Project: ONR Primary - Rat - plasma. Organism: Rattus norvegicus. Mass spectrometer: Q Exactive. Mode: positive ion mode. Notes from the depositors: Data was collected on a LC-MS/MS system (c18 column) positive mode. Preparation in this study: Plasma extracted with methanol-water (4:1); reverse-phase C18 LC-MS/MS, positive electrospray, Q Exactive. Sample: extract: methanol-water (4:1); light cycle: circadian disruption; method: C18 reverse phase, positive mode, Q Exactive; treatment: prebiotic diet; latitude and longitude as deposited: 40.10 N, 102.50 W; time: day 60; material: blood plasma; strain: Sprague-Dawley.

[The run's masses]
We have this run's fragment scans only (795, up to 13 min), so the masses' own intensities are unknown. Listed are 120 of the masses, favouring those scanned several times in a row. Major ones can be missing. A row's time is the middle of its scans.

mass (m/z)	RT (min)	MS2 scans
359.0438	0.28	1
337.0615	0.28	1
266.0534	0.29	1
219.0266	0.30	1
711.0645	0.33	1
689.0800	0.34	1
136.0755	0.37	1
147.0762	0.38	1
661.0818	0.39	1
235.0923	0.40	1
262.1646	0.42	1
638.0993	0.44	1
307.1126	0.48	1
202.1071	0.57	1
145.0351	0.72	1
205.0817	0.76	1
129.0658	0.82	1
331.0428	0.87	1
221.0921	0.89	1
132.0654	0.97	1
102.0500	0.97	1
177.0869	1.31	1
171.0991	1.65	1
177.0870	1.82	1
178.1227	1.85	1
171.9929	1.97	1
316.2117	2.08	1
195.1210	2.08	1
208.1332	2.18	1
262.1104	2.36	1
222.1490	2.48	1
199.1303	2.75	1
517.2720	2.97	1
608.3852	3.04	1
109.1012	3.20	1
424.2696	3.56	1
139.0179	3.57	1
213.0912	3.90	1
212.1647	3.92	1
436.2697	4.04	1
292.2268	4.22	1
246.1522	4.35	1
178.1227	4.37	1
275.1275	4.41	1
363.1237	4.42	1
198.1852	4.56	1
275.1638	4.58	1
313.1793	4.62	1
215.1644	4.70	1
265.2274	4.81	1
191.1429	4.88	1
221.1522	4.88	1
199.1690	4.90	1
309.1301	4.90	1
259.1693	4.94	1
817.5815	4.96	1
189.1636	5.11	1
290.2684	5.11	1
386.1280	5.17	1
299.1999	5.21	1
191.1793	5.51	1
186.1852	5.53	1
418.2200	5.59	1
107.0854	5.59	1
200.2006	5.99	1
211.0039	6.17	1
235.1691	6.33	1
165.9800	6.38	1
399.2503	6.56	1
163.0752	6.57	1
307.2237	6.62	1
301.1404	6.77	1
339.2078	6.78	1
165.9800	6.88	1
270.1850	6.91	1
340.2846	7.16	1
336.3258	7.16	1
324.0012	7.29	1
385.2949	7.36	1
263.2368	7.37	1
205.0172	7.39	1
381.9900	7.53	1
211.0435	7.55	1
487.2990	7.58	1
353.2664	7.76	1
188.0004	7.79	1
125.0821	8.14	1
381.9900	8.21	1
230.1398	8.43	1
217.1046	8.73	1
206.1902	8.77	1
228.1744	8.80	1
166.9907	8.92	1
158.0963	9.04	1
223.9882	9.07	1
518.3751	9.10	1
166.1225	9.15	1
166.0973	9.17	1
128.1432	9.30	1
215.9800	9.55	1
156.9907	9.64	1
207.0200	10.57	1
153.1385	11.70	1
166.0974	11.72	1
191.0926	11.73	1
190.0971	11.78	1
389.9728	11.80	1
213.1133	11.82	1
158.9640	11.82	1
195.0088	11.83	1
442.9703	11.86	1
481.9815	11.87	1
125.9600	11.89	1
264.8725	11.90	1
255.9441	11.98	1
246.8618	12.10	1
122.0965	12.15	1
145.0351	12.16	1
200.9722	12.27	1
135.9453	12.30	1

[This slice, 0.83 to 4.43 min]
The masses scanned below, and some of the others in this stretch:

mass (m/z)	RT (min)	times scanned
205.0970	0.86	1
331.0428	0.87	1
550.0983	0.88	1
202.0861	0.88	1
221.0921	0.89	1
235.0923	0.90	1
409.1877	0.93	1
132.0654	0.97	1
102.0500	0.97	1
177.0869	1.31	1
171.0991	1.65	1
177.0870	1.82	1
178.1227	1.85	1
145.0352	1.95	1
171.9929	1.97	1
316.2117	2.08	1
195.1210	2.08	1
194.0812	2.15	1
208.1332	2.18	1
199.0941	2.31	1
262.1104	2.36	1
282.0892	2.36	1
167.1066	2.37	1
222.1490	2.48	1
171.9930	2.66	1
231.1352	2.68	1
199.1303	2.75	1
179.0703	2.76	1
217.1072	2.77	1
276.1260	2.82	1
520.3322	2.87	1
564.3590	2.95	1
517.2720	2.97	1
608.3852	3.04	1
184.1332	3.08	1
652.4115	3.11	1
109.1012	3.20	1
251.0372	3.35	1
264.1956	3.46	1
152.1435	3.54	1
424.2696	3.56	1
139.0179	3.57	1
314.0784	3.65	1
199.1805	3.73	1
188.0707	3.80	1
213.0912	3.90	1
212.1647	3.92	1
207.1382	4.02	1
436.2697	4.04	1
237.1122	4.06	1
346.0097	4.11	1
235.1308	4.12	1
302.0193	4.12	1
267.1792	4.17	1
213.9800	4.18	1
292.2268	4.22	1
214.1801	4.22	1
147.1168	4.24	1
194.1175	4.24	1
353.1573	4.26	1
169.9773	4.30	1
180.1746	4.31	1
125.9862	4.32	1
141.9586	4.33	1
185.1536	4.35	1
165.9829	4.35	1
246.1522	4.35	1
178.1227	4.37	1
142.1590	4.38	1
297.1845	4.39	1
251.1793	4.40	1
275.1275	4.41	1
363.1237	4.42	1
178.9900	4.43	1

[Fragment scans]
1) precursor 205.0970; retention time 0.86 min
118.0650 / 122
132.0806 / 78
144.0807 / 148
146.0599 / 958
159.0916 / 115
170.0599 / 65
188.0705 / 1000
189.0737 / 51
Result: C11H12N2O2, seen as [M+H]+. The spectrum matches Tryptophan, C(N)(Cc1c[nH]c2ccccc12)C(=O)O (MSI level 2). The spectrum does not separate it from O=C(O)CNCc1c[nH]c2ccccc12. Class: Indoles and derivatives.
Peak formulas, by exact mass: 118.0650: C8H8N+ (loss of C3H5NO2); 132.0806: C9H10N+ (loss of C2H3NO2); 144.0807: C10H10N+ (loss of CH3NO2); 146.0599: C9H8NO+ (loss of C2H5NO); 159.0916: C10H11N2+ (loss of CH2O2); 170.0599: C11H8NO+ (loss of H2O + NH3); 188.0705: C11H10NO2+ (loss of NH3)

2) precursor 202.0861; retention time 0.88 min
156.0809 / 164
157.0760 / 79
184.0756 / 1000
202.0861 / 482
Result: Formula only (level 4): C12H11NO2, [M+H]+.
Peak formulas, by exact mass: 156.0809: C11H10N+ (loss of CH2O2); 184.0756: C12H10NO+ (loss of H2O); 202.0861: C12H12NO2+ (precursor)

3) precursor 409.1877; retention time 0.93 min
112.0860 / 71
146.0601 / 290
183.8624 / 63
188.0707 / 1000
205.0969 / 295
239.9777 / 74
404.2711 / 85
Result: Appears at about the same time as scan 1, and the two masses fit one molecule, C11H12N2O2, as [M+H]+ there and [2M+H]+ here. The ion is then C22H25N4O4+.
Peak formulas, by exact mass: 112.0860: C5H10N3+; 146.0601: C9H8NO+; 188.0707: C11H10NO2+; 205.0969: C11H13N2O2+

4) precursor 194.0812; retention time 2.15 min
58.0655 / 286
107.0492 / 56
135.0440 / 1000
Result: Ion formula C10H12NO3+; adduct and structure open. (p = 0.99).
Structure candidates for C10H11NO3 [M+H]+, most likely first: Phenylacetylglycine, O=C(O)CNC(=O)Cc1ccccc1: 0.22; other: 0.78
Peak formulas, by exact mass: 58.0655: C3H8N+; 107.0492: C7H7O+ (loss of C3H5NO2); 135.0440: C8H7O2+ (loss of C2H5NO)

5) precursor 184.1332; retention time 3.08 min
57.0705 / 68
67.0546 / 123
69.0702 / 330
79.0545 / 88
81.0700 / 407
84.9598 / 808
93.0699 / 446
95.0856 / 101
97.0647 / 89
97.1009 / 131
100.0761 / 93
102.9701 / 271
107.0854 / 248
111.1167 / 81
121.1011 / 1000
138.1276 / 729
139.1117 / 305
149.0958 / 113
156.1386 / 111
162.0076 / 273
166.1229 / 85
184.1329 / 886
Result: Ion formula C10H18NO2+; adduct and structure open. (p = 0.99).
Structure candidates, most likely first: 10-amino-10-oxodecanoic acid, NC(=O)CCCCCCCCC(=O)O as [M+H-H2O]+: 0.13; azacycloundecane-2,11-dione, O=C1CCCCCCCCC(=O)N1 as [M+H]+: 0.04; other: 0.83
Peak formulas, by exact mass: 57.0705: C4H9+; 67.0546: C5H7+; 69.0702: C5H9+; 79.0545: C6H7+; 81.0700: C6H9+; 93.0699: C7H9+ (loss of C3H9NO2); 95.0856: C7H11+ (loss of C3H7NO2); 97.0647: C6H9O+ (loss of C4H9NO); 97.1009: C7H13+ (loss of C3H5NO2); 100.0761: C5H10NO+ (loss of C5H8O); 107.0854: C8H11+ (loss of C2H7NO2); 111.1167: C8H15+ (loss of C2H3NO2); 121.1011: C9H13+ (loss of CH5NO2); 138.1276: C9H16N+ (loss of CH2O2); 139.1117: C9H15O+ (loss of CH3NO); 149.0958: C10H13O+ (loss of H2O + NH3); 156.1386: C9H18NO+ (loss of CO); 166.1229: C10H16NO+ (loss of H2O); 184.1329: C10H18NO2+ (precursor)

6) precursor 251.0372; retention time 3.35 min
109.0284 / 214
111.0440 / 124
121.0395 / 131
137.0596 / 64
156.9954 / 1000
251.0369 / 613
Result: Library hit: Bisphenol S; C12H10O4S; [M+H]+; O=S(=O)(c1ccc(O)cc1)c1ccc(O)cc1.
Peak formulas, by exact mass: 109.0284: C6H5O2+; 111.0440: C6H7O2+; 156.9954: C6H5O3S+ from *S(=O)(=O)c1ccc(O)cc1; 251.0369: C12H11O4S+ (precursor)

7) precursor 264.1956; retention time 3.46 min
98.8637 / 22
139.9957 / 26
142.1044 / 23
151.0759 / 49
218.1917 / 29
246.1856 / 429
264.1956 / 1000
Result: Ion formula C16H26NO2+; adduct and structure open. (p = 0.98).
Structure candidates for C16H25NO2 [M+H]+, most likely first: Fawcettimine, CC1CC2CC(=O)C3CCCN4CCCC23C4(O)C1: 0.16; Lycodoline, CC1CC2CC(=O)C3CCCN4CCCC2(O)C34C1: 0.13; CC1CC2CC3OC24C(O)CCN2CCCC3C24C1: 0.07; other: 0.64
Peak formulas, by exact mass: 151.0759: C9H11O2+; 246.1856: C16H24NO+ (loss of H2O); 264.1956: C16H26NO2+ (precursor)

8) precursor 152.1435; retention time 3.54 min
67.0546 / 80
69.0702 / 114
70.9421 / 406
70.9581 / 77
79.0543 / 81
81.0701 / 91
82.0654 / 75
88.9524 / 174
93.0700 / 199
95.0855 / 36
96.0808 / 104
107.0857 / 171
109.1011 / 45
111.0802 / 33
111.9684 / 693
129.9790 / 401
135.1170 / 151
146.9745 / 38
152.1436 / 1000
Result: Ion formula C10H18N+; adduct and structure open.

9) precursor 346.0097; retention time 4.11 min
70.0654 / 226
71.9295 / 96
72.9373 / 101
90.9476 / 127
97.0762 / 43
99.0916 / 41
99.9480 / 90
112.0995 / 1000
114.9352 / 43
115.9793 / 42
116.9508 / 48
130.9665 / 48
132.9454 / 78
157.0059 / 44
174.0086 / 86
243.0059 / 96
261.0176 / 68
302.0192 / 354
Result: Probably not a sample metabolite as such: iron adduct ion, FeC10H14N2O8+. (p = 0.67)

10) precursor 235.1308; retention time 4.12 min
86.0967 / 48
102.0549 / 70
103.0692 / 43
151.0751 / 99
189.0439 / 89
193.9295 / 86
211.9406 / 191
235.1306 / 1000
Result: Fragments with one fitting formula: 102.0549 C4H8NO2+, 86.0967 C5H12N+.

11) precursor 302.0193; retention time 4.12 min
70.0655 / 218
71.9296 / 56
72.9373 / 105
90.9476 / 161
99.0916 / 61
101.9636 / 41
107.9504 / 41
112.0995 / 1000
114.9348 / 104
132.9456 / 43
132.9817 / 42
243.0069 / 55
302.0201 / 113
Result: Fragments with one fitting formula: 99.0916 C5H11N2+, 70.0655 C4H8N+.

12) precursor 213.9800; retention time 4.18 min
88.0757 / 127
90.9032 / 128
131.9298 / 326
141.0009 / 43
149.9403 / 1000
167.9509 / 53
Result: Likely inorganic or metal-containing ion. (p = 0.80)

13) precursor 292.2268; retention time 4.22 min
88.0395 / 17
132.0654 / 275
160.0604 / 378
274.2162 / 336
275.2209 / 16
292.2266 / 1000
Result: Best ion formula, uncertain: C18H30NO2+.

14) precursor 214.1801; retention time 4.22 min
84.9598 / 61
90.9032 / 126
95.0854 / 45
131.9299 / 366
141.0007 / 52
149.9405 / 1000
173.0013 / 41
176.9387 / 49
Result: Best ion formula, uncertain: C12H24NO2+. The call may need more than this one scan. Much of the strong signal is not assigned to this ion.

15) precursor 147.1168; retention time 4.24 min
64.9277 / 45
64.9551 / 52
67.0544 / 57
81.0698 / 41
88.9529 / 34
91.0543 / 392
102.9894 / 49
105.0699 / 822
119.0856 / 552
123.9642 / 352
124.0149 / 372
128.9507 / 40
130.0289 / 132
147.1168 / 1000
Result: Best ion formula, uncertain: C11H15+. A better scan would help confirm this. (p = 0.87).
Peak formulas, by exact mass: 67.0544: C5H7+ (loss of C6H8); 81.0698: C6H9+ (loss of C5H6); 91.0543: C7H7+ (loss of C4H8); 105.0699: C8H9+ (loss of C3H6); 119.0856: C9H11+ (loss of C2H4); 147.1168: C11H15+ (precursor)

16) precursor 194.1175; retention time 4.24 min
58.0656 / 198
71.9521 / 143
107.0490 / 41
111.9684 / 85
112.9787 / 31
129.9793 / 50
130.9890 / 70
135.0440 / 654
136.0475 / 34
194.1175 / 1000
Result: Likely formula C11H16NO2 ([M]+, ion C11H16NO2+). (p = 0.81).
Structure candidates for C11H16NO2 [M]+, most likely first: (4-carboxyphenyl)methyl-trimethylazanium, C[N+](C)(C)Cc1ccc(C(=O)O)cc1: 0.48; (3-carboxyphenyl)methyl-trimethylazanium, C[N+](C)(C)Cc1cccc(C(=O)O)c1: 0.03; other: 0.49
Peak formulas, by exact mass: 58.0656: C3H8N+; 107.0490: C7H7O+ (loss of C4H9NO); 135.0440: C8H7O2+ (loss of C3H9N); 194.1175: C11H16NO2+ (precursor)

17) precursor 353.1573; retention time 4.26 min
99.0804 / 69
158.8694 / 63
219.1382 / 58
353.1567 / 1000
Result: Best ion formula, uncertain: C16H26NaO7+. This ion alone may not settle the call. (p = 0.73).
Peak formulas, by exact mass: 99.0804: C6H11O+; 219.1382: C14H19O2+; 353.1567: C16H26NaO7+ (precursor)

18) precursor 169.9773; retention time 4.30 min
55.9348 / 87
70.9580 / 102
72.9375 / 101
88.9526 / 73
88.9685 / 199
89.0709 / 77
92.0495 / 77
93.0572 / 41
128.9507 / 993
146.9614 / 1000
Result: Likely inorganic or metal-containing ion. (p = 0.80)

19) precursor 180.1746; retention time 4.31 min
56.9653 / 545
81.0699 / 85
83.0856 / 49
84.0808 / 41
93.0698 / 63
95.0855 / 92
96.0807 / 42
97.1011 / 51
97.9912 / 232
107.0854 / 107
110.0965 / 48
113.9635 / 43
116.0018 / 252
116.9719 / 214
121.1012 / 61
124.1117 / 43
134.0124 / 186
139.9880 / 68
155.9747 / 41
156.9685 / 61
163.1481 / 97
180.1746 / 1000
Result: Ion formula C12H22N+; adduct and structure open. A better scan would help confirm this. Much of the strong signal is not assigned to this ion.

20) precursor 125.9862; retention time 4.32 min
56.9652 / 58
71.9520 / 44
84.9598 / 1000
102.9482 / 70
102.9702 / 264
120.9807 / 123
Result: Probably not a sample metabolite as such: calcium adduct ion, CaC3H4NO2+. (p = 0.65)

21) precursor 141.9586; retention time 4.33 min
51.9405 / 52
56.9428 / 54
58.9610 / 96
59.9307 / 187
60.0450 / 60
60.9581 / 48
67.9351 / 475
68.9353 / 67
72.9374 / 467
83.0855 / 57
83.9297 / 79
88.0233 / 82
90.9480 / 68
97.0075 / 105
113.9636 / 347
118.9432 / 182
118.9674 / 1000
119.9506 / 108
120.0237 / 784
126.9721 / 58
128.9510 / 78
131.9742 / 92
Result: Likely inorganic or metal-containing ion. (p = 0.80)

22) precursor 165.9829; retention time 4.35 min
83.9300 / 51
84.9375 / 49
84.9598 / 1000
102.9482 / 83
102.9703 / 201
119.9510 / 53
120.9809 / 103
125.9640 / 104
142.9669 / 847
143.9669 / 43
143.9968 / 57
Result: Likely inorganic or metal-containing ion. (p = 0.80)

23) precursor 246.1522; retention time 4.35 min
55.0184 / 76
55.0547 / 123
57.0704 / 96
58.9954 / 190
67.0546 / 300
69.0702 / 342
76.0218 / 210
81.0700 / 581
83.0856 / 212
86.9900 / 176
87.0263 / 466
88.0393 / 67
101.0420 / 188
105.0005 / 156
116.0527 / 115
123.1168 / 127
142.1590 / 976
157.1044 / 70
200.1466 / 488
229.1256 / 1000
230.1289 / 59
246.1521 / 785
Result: [M+H]+ of C12H23NO2S, probably 2-octyl-1,3-thiazolidine-4-carboxylic acid, CCCCCCCCC1NC(C(=O)O)CS1. (p = 0.70). Likely class: Carboxylic acids and derivatives.
Structure candidates for C12H23NO2S [M+H]+, most likely first: 2-octyl-1,3-thiazolidine-4-carboxylic acid, CCCCCCCCC1NC(C(=O)O)CS1: 0.70; other: 0.30
Peak formulas, by exact mass: 55.0184: C3H3O+; 55.0547: C4H7+; 57.0704: C4H9+ from *CCCC; 58.9954: C2H3S+; 67.0546: C5H7+; 69.0702: C5H9+; 76.0218: C2H6NS+; 81.0700: C6H9+; 83.0856: C6H11+; 86.9900: C3H3OS+; 87.0263: C4H7S+; 88.0393: C3H6NO2+; 101.0420: C5H9S+; 105.0005: C3H5O2S+; 116.0527: C5H10NS+; 123.1168: C9H15+; 142.1590: C9H20N+; 157.1044: C9H17S+ (loss of C3H7NO2); 200.1466: C11H22NS+ (loss of CH2O2); 229.1256: C12H21O2S+ (loss of NH3); 246.1521: C12H24NO2S+ (precursor)

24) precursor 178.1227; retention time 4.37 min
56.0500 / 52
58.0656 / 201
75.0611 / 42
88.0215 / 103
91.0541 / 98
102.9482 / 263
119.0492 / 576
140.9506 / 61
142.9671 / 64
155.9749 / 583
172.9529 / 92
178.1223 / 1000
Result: Ion formula C11H16NO+; adduct and structure open.

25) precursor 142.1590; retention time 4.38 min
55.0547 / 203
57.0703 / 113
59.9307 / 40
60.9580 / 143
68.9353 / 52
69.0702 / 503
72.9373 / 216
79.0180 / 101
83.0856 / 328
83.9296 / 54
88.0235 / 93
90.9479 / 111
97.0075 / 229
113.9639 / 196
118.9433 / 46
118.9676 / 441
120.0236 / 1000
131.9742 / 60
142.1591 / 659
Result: Ion formula C9H20N+; adduct and structure open. Much of the strong signal is not assigned to this ion.

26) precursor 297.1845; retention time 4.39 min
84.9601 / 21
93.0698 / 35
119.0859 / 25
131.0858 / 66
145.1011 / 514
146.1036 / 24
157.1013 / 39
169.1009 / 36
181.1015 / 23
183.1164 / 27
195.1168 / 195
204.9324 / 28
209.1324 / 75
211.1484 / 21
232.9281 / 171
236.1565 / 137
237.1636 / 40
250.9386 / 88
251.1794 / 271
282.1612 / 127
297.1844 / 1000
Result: Ion formula C20H25O2+; adduct and structure open. (p = 1.00).
Peak formulas, by exact mass: 93.0698: C7H9+; 119.0859: C9H11+; 131.0858: C10H11+; 145.1011: C11H13+; 157.1013: C12H13+; 169.1009: C13H13+; 181.1015: C14H13+; 183.1164: C14H15+; 195.1168: C15H15+; 209.1324: C16H17+ (loss of C4H8O2); 211.1484: C16H19+ (loss of C4H6O2); 236.1565: C18H20+•; 237.1636: C18H21+ (loss of C2H4O2); 251.1794: C19H23+ (loss of CH2O2); 282.1612: C19H22O2+•; 297.1844: C20H25O2+ (precursor)

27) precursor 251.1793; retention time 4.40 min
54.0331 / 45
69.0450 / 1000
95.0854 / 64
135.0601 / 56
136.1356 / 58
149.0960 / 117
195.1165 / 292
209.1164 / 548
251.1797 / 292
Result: Ion formula C19H23+; adduct and structure open. Possibly formed in the source. Much of the strong signal is not assigned to this ion.

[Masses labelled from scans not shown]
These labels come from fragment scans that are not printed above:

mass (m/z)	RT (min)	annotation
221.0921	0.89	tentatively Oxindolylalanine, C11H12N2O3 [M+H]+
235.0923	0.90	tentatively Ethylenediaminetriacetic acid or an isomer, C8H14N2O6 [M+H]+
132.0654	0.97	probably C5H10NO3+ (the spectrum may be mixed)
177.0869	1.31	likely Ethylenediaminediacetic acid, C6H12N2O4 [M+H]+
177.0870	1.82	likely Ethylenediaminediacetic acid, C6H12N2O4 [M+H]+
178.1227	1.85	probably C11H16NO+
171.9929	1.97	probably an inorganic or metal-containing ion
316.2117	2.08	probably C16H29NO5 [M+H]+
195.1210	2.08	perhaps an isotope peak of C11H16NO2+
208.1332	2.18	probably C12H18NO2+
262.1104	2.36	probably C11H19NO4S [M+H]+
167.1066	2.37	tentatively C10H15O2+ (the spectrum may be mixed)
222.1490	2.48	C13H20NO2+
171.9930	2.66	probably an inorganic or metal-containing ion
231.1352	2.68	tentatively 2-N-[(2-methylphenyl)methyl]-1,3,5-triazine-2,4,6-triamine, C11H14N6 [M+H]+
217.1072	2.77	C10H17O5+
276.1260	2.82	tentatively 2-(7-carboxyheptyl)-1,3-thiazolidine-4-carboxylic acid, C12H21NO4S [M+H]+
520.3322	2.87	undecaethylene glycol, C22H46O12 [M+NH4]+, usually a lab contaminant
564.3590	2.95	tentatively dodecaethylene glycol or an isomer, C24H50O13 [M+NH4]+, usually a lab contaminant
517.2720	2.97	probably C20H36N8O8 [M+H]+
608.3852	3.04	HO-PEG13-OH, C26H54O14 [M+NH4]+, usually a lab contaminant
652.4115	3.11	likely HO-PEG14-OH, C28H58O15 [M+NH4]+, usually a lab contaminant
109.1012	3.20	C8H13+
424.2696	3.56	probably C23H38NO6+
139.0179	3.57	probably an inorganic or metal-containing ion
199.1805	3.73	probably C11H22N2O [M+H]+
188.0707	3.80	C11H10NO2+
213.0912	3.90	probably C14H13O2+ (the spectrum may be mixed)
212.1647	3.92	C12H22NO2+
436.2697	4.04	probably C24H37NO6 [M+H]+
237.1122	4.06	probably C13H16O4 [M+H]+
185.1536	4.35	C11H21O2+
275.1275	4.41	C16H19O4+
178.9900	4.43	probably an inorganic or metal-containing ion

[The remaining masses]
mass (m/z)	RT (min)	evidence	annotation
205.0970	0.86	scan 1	putatively Tryptophan or an isomer, C11H12N2O2 [M+H]+
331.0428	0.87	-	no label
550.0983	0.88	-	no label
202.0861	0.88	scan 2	probably C12H11NO2 [M+H]+
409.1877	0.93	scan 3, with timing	probably [2M+H]+ of the molecule that gives 205.0970 (putatively Tryptophan or an isomer)
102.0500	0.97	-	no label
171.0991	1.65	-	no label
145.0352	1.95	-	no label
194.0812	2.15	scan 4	C10H12NO3+
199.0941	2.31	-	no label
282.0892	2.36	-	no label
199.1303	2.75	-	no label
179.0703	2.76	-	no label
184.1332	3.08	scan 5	C10H18NO2+
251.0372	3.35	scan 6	putatively Bisphenol S, C12H10O4S [M+H]+, usually a lab contaminant
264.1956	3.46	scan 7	C16H26NO2+
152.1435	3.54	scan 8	probably C10H18N+
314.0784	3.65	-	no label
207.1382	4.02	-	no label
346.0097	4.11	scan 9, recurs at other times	probably an iron adduct ion (perhaps background, or a peak's tail)
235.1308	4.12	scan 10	no label
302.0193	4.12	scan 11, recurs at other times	no label (perhaps background, or a peak's tail)
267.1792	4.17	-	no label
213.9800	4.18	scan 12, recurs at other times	probably an inorganic or metal-containing ion (perhaps background, or a peak's tail)
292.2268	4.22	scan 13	tentatively C18H30NO2+
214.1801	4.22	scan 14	tentatively C12H24NO2+ (the spectrum may be mixed)
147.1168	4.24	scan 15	tentatively C11H15+
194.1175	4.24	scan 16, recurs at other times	probably C11H16NO2 [M]+ (perhaps background, or a peak's tail)
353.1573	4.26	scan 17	tentatively C16H26NaO7+
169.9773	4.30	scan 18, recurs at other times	probably an inorganic or metal-containing ion (perhaps background, or a peak's tail)
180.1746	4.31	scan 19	probably C12H22N+ (the spectrum may be mixed)
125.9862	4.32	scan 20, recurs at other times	probably a calcium adduct ion (perhaps background, or a peak's tail)
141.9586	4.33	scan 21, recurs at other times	probably an inorganic or metal-containing ion (perhaps background, or a peak's tail)
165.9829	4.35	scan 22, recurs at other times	probably an inorganic or metal-containing ion (perhaps background, or a peak's tail)
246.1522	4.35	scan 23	likely 2-octyl-1,3-thiazolidine-4-carboxylic acid, C12H23NO2S [M+H]+
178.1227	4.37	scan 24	probably C11H16NO+
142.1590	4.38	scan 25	probably C9H20N+ (the spectrum may be mixed)
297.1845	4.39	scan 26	C20H25O2+
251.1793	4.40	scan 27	probably C19H23+ (the spectrum may be mixed)
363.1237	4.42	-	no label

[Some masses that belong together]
- At 0.86 min, 2 masses probably come from one molecule, putatively Tryptophan or an isomer (C11H12N2O2): 205.0970 [M+H]+ and 409.1877 [2M+H]+.